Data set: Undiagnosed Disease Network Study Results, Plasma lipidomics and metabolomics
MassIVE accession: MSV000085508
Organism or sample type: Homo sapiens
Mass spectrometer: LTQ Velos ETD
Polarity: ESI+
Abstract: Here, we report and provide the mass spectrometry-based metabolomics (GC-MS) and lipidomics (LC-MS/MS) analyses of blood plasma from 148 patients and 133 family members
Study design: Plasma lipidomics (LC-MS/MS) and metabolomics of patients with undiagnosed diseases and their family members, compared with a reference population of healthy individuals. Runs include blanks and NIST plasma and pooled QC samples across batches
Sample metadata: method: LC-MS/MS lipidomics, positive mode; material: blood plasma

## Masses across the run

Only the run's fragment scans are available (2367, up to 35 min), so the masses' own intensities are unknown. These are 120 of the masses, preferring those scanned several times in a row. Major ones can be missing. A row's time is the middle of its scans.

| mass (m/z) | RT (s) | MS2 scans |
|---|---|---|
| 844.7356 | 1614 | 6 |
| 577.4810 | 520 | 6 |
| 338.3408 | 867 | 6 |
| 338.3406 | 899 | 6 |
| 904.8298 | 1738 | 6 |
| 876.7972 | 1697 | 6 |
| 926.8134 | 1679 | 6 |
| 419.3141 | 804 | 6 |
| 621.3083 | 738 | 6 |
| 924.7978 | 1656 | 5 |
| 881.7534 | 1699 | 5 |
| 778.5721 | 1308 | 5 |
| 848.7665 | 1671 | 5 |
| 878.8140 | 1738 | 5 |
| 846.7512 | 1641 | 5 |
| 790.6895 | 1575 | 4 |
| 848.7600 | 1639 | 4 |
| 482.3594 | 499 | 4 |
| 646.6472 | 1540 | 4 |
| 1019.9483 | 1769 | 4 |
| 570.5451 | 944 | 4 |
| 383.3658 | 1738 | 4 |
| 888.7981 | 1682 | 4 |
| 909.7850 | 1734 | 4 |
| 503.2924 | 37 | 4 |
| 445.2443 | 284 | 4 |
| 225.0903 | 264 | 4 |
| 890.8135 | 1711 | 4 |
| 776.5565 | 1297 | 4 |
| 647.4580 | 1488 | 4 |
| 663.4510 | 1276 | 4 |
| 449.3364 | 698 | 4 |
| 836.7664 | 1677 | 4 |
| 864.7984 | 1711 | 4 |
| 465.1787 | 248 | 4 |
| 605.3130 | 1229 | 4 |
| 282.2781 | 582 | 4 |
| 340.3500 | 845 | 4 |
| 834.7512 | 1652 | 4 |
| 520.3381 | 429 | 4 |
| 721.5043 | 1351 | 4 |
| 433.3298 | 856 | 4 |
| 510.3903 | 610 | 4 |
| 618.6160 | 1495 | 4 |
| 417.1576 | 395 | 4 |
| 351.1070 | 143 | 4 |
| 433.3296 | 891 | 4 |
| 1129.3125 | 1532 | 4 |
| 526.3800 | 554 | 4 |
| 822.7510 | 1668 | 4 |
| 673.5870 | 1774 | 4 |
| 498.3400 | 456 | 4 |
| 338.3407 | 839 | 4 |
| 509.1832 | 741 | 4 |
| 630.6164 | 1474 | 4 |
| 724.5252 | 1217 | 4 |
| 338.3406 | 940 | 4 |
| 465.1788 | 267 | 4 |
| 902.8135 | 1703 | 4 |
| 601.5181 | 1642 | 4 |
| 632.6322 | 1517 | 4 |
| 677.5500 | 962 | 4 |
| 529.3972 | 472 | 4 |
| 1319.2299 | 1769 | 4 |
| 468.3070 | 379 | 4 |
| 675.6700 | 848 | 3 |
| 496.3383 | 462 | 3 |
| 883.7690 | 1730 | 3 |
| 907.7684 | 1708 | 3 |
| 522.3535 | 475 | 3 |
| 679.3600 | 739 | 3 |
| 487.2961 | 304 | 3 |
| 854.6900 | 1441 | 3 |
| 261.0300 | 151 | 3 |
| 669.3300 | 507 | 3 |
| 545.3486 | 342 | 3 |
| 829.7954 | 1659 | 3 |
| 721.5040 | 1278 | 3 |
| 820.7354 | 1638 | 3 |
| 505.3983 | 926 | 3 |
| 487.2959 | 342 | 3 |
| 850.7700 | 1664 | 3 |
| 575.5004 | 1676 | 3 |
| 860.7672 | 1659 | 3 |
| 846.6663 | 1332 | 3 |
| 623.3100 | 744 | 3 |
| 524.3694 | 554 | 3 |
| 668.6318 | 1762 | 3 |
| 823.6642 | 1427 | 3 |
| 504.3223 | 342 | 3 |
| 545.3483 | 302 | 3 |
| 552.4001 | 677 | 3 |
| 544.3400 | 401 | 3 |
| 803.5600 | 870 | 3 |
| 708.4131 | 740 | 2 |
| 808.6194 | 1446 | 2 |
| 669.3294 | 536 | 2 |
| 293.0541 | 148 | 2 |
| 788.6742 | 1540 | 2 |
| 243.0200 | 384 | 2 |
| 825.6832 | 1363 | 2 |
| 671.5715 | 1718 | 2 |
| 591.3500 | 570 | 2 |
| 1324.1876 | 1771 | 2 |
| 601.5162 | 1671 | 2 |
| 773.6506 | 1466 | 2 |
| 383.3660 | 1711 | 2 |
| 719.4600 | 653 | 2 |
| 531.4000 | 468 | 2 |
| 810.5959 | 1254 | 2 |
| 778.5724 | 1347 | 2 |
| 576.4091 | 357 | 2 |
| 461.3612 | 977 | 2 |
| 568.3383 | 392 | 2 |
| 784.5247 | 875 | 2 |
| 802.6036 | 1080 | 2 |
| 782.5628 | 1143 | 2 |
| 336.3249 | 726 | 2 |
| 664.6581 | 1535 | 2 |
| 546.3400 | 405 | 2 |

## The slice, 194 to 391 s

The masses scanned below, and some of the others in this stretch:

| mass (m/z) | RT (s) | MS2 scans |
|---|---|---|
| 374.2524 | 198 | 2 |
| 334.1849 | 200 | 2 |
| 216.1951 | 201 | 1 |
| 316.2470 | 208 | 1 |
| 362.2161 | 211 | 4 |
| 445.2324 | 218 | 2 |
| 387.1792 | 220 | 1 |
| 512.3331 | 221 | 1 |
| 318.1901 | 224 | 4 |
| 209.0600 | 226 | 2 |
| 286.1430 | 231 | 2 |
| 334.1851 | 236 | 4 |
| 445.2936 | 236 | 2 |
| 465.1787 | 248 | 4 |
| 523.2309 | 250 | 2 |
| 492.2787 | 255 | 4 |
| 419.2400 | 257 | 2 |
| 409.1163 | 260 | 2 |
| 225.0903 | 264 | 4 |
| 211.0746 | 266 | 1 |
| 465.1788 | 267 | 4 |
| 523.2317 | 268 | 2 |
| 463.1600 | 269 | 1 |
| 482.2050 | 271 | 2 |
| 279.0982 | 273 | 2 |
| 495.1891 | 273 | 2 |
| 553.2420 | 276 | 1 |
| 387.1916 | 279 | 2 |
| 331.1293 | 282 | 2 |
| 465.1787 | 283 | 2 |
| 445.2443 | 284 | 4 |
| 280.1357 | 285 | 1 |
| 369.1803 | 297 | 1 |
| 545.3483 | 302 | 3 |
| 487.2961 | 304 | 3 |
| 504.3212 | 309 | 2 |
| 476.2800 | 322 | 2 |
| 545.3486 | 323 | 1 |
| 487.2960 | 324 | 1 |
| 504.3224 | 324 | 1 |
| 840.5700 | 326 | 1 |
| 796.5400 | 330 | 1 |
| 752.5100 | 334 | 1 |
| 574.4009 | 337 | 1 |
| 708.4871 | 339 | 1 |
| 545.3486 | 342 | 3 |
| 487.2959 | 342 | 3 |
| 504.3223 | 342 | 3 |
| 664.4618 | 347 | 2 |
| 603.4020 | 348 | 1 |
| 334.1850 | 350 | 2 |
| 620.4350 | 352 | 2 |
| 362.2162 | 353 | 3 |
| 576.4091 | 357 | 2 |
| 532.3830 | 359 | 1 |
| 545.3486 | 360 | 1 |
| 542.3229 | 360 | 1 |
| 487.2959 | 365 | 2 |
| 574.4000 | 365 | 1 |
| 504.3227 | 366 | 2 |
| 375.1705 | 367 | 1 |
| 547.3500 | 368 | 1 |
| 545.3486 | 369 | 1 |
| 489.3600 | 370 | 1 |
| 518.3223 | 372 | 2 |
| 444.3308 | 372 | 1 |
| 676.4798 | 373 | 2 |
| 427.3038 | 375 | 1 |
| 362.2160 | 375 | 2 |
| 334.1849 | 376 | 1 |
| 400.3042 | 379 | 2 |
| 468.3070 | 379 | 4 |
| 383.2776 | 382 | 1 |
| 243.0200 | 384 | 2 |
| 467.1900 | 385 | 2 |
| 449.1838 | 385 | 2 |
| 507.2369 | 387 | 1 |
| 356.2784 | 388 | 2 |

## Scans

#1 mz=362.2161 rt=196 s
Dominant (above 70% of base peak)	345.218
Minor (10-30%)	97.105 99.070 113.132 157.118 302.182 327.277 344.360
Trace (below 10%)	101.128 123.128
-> Ion formula C17H32NO7+; adduct and structure open. This scan alone may not settle the call. Some main peaks are unassigned, so the spectrum may be mixed.

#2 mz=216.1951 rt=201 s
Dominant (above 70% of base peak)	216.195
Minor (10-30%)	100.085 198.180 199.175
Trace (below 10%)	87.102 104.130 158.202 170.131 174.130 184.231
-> Ion formula probably C12H26NO2+.

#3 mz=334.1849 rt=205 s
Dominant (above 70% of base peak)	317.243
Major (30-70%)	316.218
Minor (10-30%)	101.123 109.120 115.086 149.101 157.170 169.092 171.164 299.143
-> Ion formula C15H28NO7+; adduct and structure open. This scan alone may not settle the call. Some main peaks are unassigned, so the spectrum may be mixed.

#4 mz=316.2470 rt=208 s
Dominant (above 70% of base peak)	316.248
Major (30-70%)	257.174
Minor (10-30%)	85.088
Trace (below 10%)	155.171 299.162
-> Ion formula C17H34NO4+; adduct and structure open.

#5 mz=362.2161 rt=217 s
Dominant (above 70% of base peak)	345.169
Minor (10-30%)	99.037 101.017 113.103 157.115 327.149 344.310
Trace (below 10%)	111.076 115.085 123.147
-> Ion formula C17H32NO7+; adduct and structure open. This scan alone may not settle the call. Some main peaks are unassigned, so the spectrum may be mixed.

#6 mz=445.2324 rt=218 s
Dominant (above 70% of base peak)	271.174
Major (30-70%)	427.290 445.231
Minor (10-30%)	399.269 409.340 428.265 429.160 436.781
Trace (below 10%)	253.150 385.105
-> Ion formula probably C24H33N2O6+. This scan alone may not settle the call. Some main peaks are unassigned, so the spectrum may be mixed.

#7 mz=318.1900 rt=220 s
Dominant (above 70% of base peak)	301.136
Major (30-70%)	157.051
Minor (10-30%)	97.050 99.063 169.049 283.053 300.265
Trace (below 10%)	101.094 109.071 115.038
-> Ion formula probably C15H28NO6+. This scan alone may not settle the call. Some main peaks are unassigned, so the spectrum may be mixed.

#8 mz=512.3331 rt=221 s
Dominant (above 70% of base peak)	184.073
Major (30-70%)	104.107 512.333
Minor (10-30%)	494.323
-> Losses from the precursor: H2O to 494.323. Tentatively the lipid LPC 16:0;O (C24H50NO8P, [M+H]+).

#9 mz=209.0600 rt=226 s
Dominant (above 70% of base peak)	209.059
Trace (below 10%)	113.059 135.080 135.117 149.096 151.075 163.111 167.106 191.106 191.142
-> By mass alone: 135.080 C9H11O+, 113.059 C6H9O2+.

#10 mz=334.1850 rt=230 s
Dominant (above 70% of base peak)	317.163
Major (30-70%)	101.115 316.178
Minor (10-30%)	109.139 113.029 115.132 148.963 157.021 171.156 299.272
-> Ion formula C15H28NO7+; adduct and structure open. This scan alone may not settle the call.

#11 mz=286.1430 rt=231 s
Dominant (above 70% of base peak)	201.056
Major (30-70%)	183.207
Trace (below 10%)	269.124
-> Ion formula probably C17H20NO3+.

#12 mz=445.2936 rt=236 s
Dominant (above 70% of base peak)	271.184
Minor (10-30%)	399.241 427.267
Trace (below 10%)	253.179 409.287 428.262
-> Ion formula C27H41O5+; adduct and structure open. This scan alone may not settle the call. Some main peaks are unassigned, so the spectrum may be mixed.

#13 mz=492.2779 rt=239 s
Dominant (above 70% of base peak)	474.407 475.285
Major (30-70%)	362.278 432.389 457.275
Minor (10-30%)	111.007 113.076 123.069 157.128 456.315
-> Ion formula C23H42NO10+; adduct and structure open. This scan alone may not settle the call.

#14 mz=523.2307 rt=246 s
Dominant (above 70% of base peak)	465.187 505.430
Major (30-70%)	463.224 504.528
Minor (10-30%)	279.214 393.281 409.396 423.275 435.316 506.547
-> Ion formula probably C28H36NaO8+. This scan alone may not settle the call.

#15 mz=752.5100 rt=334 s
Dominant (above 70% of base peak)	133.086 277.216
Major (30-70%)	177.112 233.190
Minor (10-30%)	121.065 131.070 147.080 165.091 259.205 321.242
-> C38H74NO13+; most likely C38H70O13 as [M+NH4]+. No structure assigned.
Chance of each structure for C38H70O13 [M+NH4]+:
  CC(C)(C)CC(C)(C)c1ccc(OCCOCCOCCOCCOCCOCCOCCOCCOCCOCCOCCOCCO)cc1 (48%)
  CCCCCCCCc1ccc(OCCOCCOCCOCCOCCOCCOCCOCCOCCOCCOCCOCCO)cc1 (12%)
  something else (40%)

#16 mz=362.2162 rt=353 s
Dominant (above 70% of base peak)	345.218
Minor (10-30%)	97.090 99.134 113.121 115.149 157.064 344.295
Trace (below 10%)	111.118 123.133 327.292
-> Ion formula C17H32NO7+; adduct and structure open. This scan alone may not settle the call.

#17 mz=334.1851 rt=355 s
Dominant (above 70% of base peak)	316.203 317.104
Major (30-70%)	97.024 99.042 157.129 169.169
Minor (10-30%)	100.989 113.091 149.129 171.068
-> Ion formula probably C15H28NO7+. This scan alone may not settle the call. Some main peaks are unassigned, so the spectrum may be mixed.

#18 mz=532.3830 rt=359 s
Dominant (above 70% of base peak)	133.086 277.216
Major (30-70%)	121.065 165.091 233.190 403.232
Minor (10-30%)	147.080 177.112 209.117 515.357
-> Losses from the precursor: NH3 to 515.357. [M+NH4]+ of C28H50O8, probably CC(C)(C)CC(C)(C)c1ccc(OCCOCCOCCOCCOCCOCCOCCO)cc1. Likely class: Benzene and substituted derivatives.
Chance of each structure for C28H50O8 [M+NH4]+:
  CC(C)(C)CC(C)(C)c1ccc(OCCOCCOCCOCCOCCOCCOCCO)cc1 (73%)
  something else (27%)

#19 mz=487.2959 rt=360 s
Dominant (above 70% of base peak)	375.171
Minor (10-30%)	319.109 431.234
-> Losses from the precursor: C4H8 to 431.234. Tentatively CC(C)(C)c1cc2c(c(C(C)(C)C)c1)OP(=O)(O)Oc1c(cc(C(C)(C)C)cc1C(C)(C)C)C2 (C29H43O4P, [M+H]+). Likely class: Organic phosphoric acids and derivatives.
Chance of each structure for C29H43O4P [M+H]+:
  CC(C)(C)c1cc2c(c(C(C)(C)C)c1)OP(=O)(O)Oc1c(cc(C(C)(C)C)cc1C(C)(C)C)C2 (54%)
  CC(C)(C)c1ccc2c(C(C)(C)C)c1Cc1c(C(C)(C)C)ccc(c1C(C)(C)C)OP(=O)(O)O2 (4%)
  COP1(=O)Oc2c(cc(C(C)(C)C)cc2C(C)(C)C)-c2cc(C(C)(C)C)cc(C(C)(C)C)c2O1 (4%)
  CC(C)(C)c1cc2c(c(C(C)(C)C)c1)Cc1c(cc(C(C)(C)C)cc1C(C)(C)C)OP(=O)(O)O2 (4%)
  something else (34%)

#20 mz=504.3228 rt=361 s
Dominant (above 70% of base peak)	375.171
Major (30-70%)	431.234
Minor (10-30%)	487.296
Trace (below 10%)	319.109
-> Appears at about the same time as scan 19, and together they fit one molecule, C29H43O4P, as [M+H]+ there and [M+NH4]+ here. So this ion is probably C29H47NO4P+.
Chance of each structure for C29H43O4P [M+NH4]+:
  CC(C)(C)c1cc2c(c(C(C)(C)C)c1)OP(=O)(O)Oc1c(cc(C(C)(C)C)cc1C(C)(C)C)C2 (47%)
  something else (53%)

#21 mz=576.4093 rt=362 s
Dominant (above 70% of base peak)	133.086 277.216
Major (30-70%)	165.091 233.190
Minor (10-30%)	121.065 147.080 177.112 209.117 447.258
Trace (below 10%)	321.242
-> Tentatively Anapoe-X-114, CC(C)(C)CC(C)(C)c1ccc(OCCOCCOCCOCCOCCOCCOCCOCCO)cc1 (C30H54O9, [M+NH4]+). Likely class: Benzene and substituted derivatives.
Chance of each structure for C30H54O9 [M+NH4]+:
  Anapoe-X-114, CC(C)(C)CC(C)(C)c1ccc(OCCOCCOCCOCCOCCOCCOCCOCCO)cc1 (61%)
  something else (39%)

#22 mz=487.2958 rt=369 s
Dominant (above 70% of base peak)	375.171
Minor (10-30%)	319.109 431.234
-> Losses from the precursor: C4H8 to 431.234. Tentatively CC(C)(C)c1cc2c(c(C(C)(C)C)c1)OP(=O)(O)Oc1c(cc(C(C)(C)C)cc1C(C)(C)C)C2 (C29H43O4P, [M+H]+). Likely class: Organic phosphoric acids and derivatives.
Chance of each structure for C29H43O4P [M+H]+:
  CC(C)(C)c1cc2c(c(C(C)(C)C)c1)OP(=O)(O)Oc1c(cc(C(C)(C)C)cc1C(C)(C)C)C2 (54%)
  CC(C)(C)c1ccc2c(C(C)(C)C)c1Cc1c(C(C)(C)C)ccc(c1C(C)(C)C)OP(=O)(O)O2 (4%)
  COP1(=O)Oc2c(cc(C(C)(C)C)cc2C(C)(C)C)-c2cc(C(C)(C)C)cc(C(C)(C)C)c2O1 (4%)
  CC(C)(C)c1cc2c(c(C(C)(C)C)c1)Cc1c(cc(C(C)(C)C)cc1C(C)(C)C)OP(=O)(O)O2 (4%)
  something else (34%)

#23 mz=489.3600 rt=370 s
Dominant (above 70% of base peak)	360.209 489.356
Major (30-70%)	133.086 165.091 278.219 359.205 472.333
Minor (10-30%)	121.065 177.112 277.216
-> Losses from the precursor: NH3 to 472.333. Ion formula C26H50NO7+; adduct and structure open. What was isolated is the M+1 isotope of that ion.

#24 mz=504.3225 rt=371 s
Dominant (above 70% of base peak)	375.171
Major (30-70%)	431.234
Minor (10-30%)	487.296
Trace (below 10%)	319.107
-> Comes out with scan 19, and the two masses fit one molecule, C29H43O4P, as [M+H]+ there and [M+NH4]+ here. The ion is then C29H47NO4P+.
Chance of each structure for C29H43O4P [M+NH4]+:
  CC(C)(C)c1cc2c(c(C(C)(C)C)c1)OP(=O)(O)Oc1c(cc(C(C)(C)C)cc1C(C)(C)C)C2 (47%)
  something else (53%)

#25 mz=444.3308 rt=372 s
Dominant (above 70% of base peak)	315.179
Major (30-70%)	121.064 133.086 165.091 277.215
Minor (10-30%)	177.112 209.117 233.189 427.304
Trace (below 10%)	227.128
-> Losses from the precursor: NH3 to 427.304. [M+NH4]+ of C24H42O6, probably CC(C)(C)CC(C)(C)c1ccc(OCCOCCOCCOCCOCCO)cc1. Likely class: Benzene and substituted derivatives.
Chance of each structure for C24H42O6 [M+NH4]+:
  CC(C)(C)CC(C)(C)c1ccc(OCCOCCOCCOCCOCCO)cc1 (74%)
  something else (26%)

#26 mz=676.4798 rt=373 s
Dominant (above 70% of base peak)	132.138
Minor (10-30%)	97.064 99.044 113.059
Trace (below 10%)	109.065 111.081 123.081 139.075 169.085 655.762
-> By mass alone: 132.138 C7H18NO+, 123.081 C8H11O+, 111.081 C7H11O+. Candidate ion formulas, none certain: C36H70NO8S+ 0.82. The first would be C36H69NO8S as [M+H]+.

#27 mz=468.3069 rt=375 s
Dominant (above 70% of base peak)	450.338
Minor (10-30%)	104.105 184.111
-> Ion formula C22H47NO7P+; adduct and structure open. Some main peaks are unassigned, so the spectrum may be mixed.

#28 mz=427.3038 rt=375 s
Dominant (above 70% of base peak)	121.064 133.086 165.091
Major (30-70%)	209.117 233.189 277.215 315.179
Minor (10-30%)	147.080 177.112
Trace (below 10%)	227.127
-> Elutes with scan 25, and together they fit one molecule, C24H42O6, as [M+NH4]+ there and [M+H]+ here. Tentatively CC(C)(C)CC(C)(C)c1ccc(OCCOCCOCCOCCOCCO)cc1 (C24H42O6, [M+H]+). Likely class: Benzene and substituted derivatives.
Chance of each structure for C24H42O6 [M+H]+:
  CC(C)(C)CC(C)(C)c1ccc(OCCOCCOCCOCCOCCO)cc1 (69%)
  CCCCCC(C)(C)c1ccc(OCCOCCOCCOCCOCCO)cc1 (4%)
  something else (27%)

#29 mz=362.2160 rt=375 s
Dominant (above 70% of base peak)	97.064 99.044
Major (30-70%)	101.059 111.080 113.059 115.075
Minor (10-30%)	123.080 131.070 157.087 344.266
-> C17H32NO7+; most likely C17H28O7 as [M+NH4]+. No structure assigned.

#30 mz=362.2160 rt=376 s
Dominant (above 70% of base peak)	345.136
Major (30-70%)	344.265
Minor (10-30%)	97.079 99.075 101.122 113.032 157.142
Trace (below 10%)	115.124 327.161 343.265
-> Ion formula C17H32NO7+; adduct and structure open. This scan alone may not settle the call.

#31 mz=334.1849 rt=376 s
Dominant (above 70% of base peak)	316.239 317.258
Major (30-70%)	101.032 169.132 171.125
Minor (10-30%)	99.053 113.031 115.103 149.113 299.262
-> Ion formula C15H28NO7+; adduct and structure open. This scan alone may not settle the call.

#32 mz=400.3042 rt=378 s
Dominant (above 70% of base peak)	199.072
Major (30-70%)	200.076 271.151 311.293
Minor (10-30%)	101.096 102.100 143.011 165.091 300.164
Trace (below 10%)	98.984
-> Ion formula C22H42NO5+; adduct and structure open.

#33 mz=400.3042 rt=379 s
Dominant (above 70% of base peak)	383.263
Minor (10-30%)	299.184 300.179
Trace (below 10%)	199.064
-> Ion formula C22H42NO5+; adduct and structure open. This scan alone may not settle the call.

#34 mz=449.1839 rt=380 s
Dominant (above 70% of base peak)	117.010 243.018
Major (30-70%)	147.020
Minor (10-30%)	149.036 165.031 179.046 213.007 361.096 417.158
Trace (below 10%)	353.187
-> Losses from the precursor: CH4O to 417.158. Ion formula probably C20H35O7P2+.

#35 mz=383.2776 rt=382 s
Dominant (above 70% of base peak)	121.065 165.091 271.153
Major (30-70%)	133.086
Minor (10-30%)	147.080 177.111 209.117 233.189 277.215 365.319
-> [M+H]+ of C22H38O5, probably Triton X-45(n=4), CC(C)(C)CC(C)(C)c1ccc(OCCOCCOCCOCCO)cc1. Likely class: Benzene and substituted derivatives.
Chance of each structure for C22H38O5 [M+H]+:
  Triton X-45(n=4), CC(C)(C)CC(C)(C)c1ccc(OCCOCCOCCOCCO)cc1 (74%)
  something else (26%)

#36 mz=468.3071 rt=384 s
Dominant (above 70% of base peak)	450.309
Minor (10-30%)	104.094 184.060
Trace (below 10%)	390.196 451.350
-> Ion formula probably C22H47NO7P+. Some main peaks are unassigned, so the spectrum may be mixed.

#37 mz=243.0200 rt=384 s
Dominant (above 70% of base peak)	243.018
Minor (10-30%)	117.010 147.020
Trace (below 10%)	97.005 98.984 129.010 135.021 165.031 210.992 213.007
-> Probably not a sample metabolite as such: calcium adduct ion, CaC11H9NO3+.

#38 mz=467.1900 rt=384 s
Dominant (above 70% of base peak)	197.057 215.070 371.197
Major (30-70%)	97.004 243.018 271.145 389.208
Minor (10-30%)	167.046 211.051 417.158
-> No confident match or formula.

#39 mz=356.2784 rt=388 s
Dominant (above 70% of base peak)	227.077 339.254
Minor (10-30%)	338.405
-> Ion formula probably C20H38NO4+. This scan alone may not settle the call. Some main peaks are unassigned, so the spectrum may be mixed.

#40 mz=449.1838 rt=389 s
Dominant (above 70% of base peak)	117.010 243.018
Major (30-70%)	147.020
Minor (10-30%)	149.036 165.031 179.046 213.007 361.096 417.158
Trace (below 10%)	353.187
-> Losses from the precursor: CH4O to 417.158. Ion formula probably C20H35O7P2+.

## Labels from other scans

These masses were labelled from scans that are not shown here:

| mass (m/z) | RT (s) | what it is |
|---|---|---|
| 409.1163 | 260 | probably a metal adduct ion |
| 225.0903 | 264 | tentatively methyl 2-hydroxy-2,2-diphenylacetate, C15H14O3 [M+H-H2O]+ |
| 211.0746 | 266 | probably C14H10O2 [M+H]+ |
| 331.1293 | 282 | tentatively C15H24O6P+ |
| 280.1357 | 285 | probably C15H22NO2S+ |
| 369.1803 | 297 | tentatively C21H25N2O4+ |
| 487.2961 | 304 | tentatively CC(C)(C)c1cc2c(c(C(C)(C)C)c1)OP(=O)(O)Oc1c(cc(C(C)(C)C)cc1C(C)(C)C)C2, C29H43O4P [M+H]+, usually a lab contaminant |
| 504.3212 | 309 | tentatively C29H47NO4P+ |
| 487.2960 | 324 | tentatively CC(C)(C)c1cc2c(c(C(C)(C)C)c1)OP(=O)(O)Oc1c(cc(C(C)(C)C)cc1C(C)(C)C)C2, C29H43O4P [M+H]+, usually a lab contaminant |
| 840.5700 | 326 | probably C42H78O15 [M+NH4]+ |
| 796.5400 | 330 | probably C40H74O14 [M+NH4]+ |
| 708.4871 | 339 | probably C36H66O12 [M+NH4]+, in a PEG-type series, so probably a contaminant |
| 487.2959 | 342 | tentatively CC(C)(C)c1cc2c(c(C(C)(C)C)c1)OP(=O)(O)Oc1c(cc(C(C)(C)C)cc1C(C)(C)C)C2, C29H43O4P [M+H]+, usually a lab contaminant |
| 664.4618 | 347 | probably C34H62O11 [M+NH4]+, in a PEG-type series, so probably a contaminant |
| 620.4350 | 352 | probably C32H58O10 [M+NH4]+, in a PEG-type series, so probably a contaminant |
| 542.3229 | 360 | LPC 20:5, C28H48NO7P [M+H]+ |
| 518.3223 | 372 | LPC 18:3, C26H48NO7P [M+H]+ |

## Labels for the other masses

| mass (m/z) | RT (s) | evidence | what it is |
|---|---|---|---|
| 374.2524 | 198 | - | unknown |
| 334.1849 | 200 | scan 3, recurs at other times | probably C15H28NO7+ (the spectrum may be mixed) (perhaps background, or a peak's tail) |
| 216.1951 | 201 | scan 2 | tentatively C12H26NO2+ |
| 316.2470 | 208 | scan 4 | C17H34NO4+ |
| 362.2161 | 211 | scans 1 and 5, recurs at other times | probably C17H32NO7+ (the spectrum may be mixed) (perhaps background, or a peak's tail) |
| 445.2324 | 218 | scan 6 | tentatively C24H33N2O6+ (the spectrum may be mixed) |
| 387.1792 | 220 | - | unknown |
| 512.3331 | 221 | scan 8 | tentatively LPC 16:0;O, C24H50NO8P [M+H]+ |
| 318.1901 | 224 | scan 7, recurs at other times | tentatively C15H28NO6+ (the spectrum may be mixed) (perhaps background, or a peak's tail) |
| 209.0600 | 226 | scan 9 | unknown |
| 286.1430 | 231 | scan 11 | tentatively C17H20NO3+ |
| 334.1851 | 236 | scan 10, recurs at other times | probably C15H28NO7+ (perhaps background, or a peak's tail) |
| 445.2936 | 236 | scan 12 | probably C27H41O5+ (the spectrum may be mixed) |
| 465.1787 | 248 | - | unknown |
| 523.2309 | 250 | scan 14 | tentatively C28H36NaO8+ |
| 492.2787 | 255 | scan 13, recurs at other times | probably C23H42NO10+ (perhaps background, or a peak's tail) |
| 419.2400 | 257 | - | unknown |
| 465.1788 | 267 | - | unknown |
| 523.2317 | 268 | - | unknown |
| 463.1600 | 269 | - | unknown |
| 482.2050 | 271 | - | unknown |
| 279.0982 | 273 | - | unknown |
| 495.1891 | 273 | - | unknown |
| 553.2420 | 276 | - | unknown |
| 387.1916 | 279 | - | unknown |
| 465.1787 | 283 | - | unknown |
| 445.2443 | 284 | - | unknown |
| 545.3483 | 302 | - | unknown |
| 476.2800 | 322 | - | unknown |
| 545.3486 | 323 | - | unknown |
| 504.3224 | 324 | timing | probably [M+NH4]+ of the molecule that gives 487.2960 (C29H43O4P), usually a lab contaminant |
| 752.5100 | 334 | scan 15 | probably C38H70O13 [M+NH4]+ |
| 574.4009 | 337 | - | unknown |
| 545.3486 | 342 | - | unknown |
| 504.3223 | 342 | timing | probably [M+NH4]+ of the molecule that gives 487.2959 (C29H43O4P), usually a lab contaminant |
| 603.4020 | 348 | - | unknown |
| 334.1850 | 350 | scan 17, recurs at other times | tentatively C15H28NO7+ (the spectrum may be mixed) (perhaps background, or a peak's tail) |
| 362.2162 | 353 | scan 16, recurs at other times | probably C17H32NO7+ (perhaps background, or a peak's tail) |
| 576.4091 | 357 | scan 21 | tentatively Anapoe-X-114, C30H54O9 [M+NH4]+, usually a lab contaminant |
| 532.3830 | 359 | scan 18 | likely CC(C)(C)CC(C)(C)c1ccc(OCCOCCOCCOCCOCCOCCOCCO)cc1, C28H50O8 [M+NH4]+, usually a lab contaminant |
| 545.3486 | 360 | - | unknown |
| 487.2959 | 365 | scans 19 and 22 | tentatively CC(C)(C)c1cc2c(c(C(C)(C)C)c1)OP(=O)(O)Oc1c(cc(C(C)(C)C)cc1C(C)(C)C)C2, C29H43O4P [M+H]+, usually a lab contaminant |
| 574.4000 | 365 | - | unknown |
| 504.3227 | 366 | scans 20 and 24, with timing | probably [M+NH4]+ of the molecule that gives 487.2959 (C29H43O4P), usually a lab contaminant |
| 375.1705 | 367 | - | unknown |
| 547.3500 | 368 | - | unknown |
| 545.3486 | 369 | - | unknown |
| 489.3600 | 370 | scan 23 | perhaps an isotope peak of C26H50NO7+ |
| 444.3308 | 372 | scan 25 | likely CC(C)(C)CC(C)(C)c1ccc(OCCOCCOCCOCCOCCO)cc1, C24H42O6 [M+NH4]+, usually a lab contaminant |
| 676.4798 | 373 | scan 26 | unknown |
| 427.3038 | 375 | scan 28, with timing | probably [M+H]+ of the molecule that gives 444.3308 (likely CC(C)(C)CC(C)(C)c1ccc(OCCOCCOCCOCCOCCO)cc1), usually a lab contaminant |
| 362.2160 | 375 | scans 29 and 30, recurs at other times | probably C17H28O7 [M+NH4]+ (perhaps background, or a peak's tail) |
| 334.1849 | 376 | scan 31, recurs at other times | probably C15H28NO7+ (perhaps background, or a peak's tail) |
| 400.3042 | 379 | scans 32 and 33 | probably C22H42NO5+ |
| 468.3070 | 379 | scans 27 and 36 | probably C22H47NO7P+ (the spectrum may be mixed) |
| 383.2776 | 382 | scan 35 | likely Triton X-45(n=4), C22H38O5 [M+H]+, usually a lab contaminant |
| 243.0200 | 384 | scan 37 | probably a calcium adduct ion |
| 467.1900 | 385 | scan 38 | unknown |
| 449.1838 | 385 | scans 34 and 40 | tentatively C20H35O7P2+ |
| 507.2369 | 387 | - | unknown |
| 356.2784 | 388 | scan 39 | tentatively C20H38NO4+ (the spectrum may be mixed) |

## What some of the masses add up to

- At 324 s, 2 masses probably come from one molecule, tentatively CC(C)(C)c1cc2c(c(C(C)(C)C)c1)OP(=O)(O)Oc1c(cc(C(C)(C)C)cc1C(C)(C)C)C2 (C29H43O4P), usually a lab contaminant: 487.2960 [M+H]+ and 504.3224 [M+NH4]+.
- At 342 s, 2 masses probably come from one molecule, tentatively CC(C)(C)c1cc2c(c(C(C)(C)C)c1)OP(=O)(O)Oc1c(cc(C(C)(C)C)cc1C(C)(C)C)C2 (C29H43O4P), usually a lab contaminant: 487.2959 [M+H]+ and 504.3223 [M+NH4]+.
- At 365 s, 2 masses probably come from one molecule, tentatively CC(C)(C)c1cc2c(c(C(C)(C)C)c1)OP(=O)(O)Oc1c(cc(C(C)(C)C)cc1C(C)(C)C)C2 (C29H43O4P), usually a lab contaminant: 487.2959 [M+H]+ and 504.3227 [M+NH4]+.
- At 372 s, 2 masses probably come from one molecule, likely CC(C)(C)CC(C)(C)c1ccc(OCCOCCOCCOCCOCCO)cc1 (C24H42O6), usually a lab contaminant: 444.3308 [M+NH4]+ and 427.3038 [M+H]+.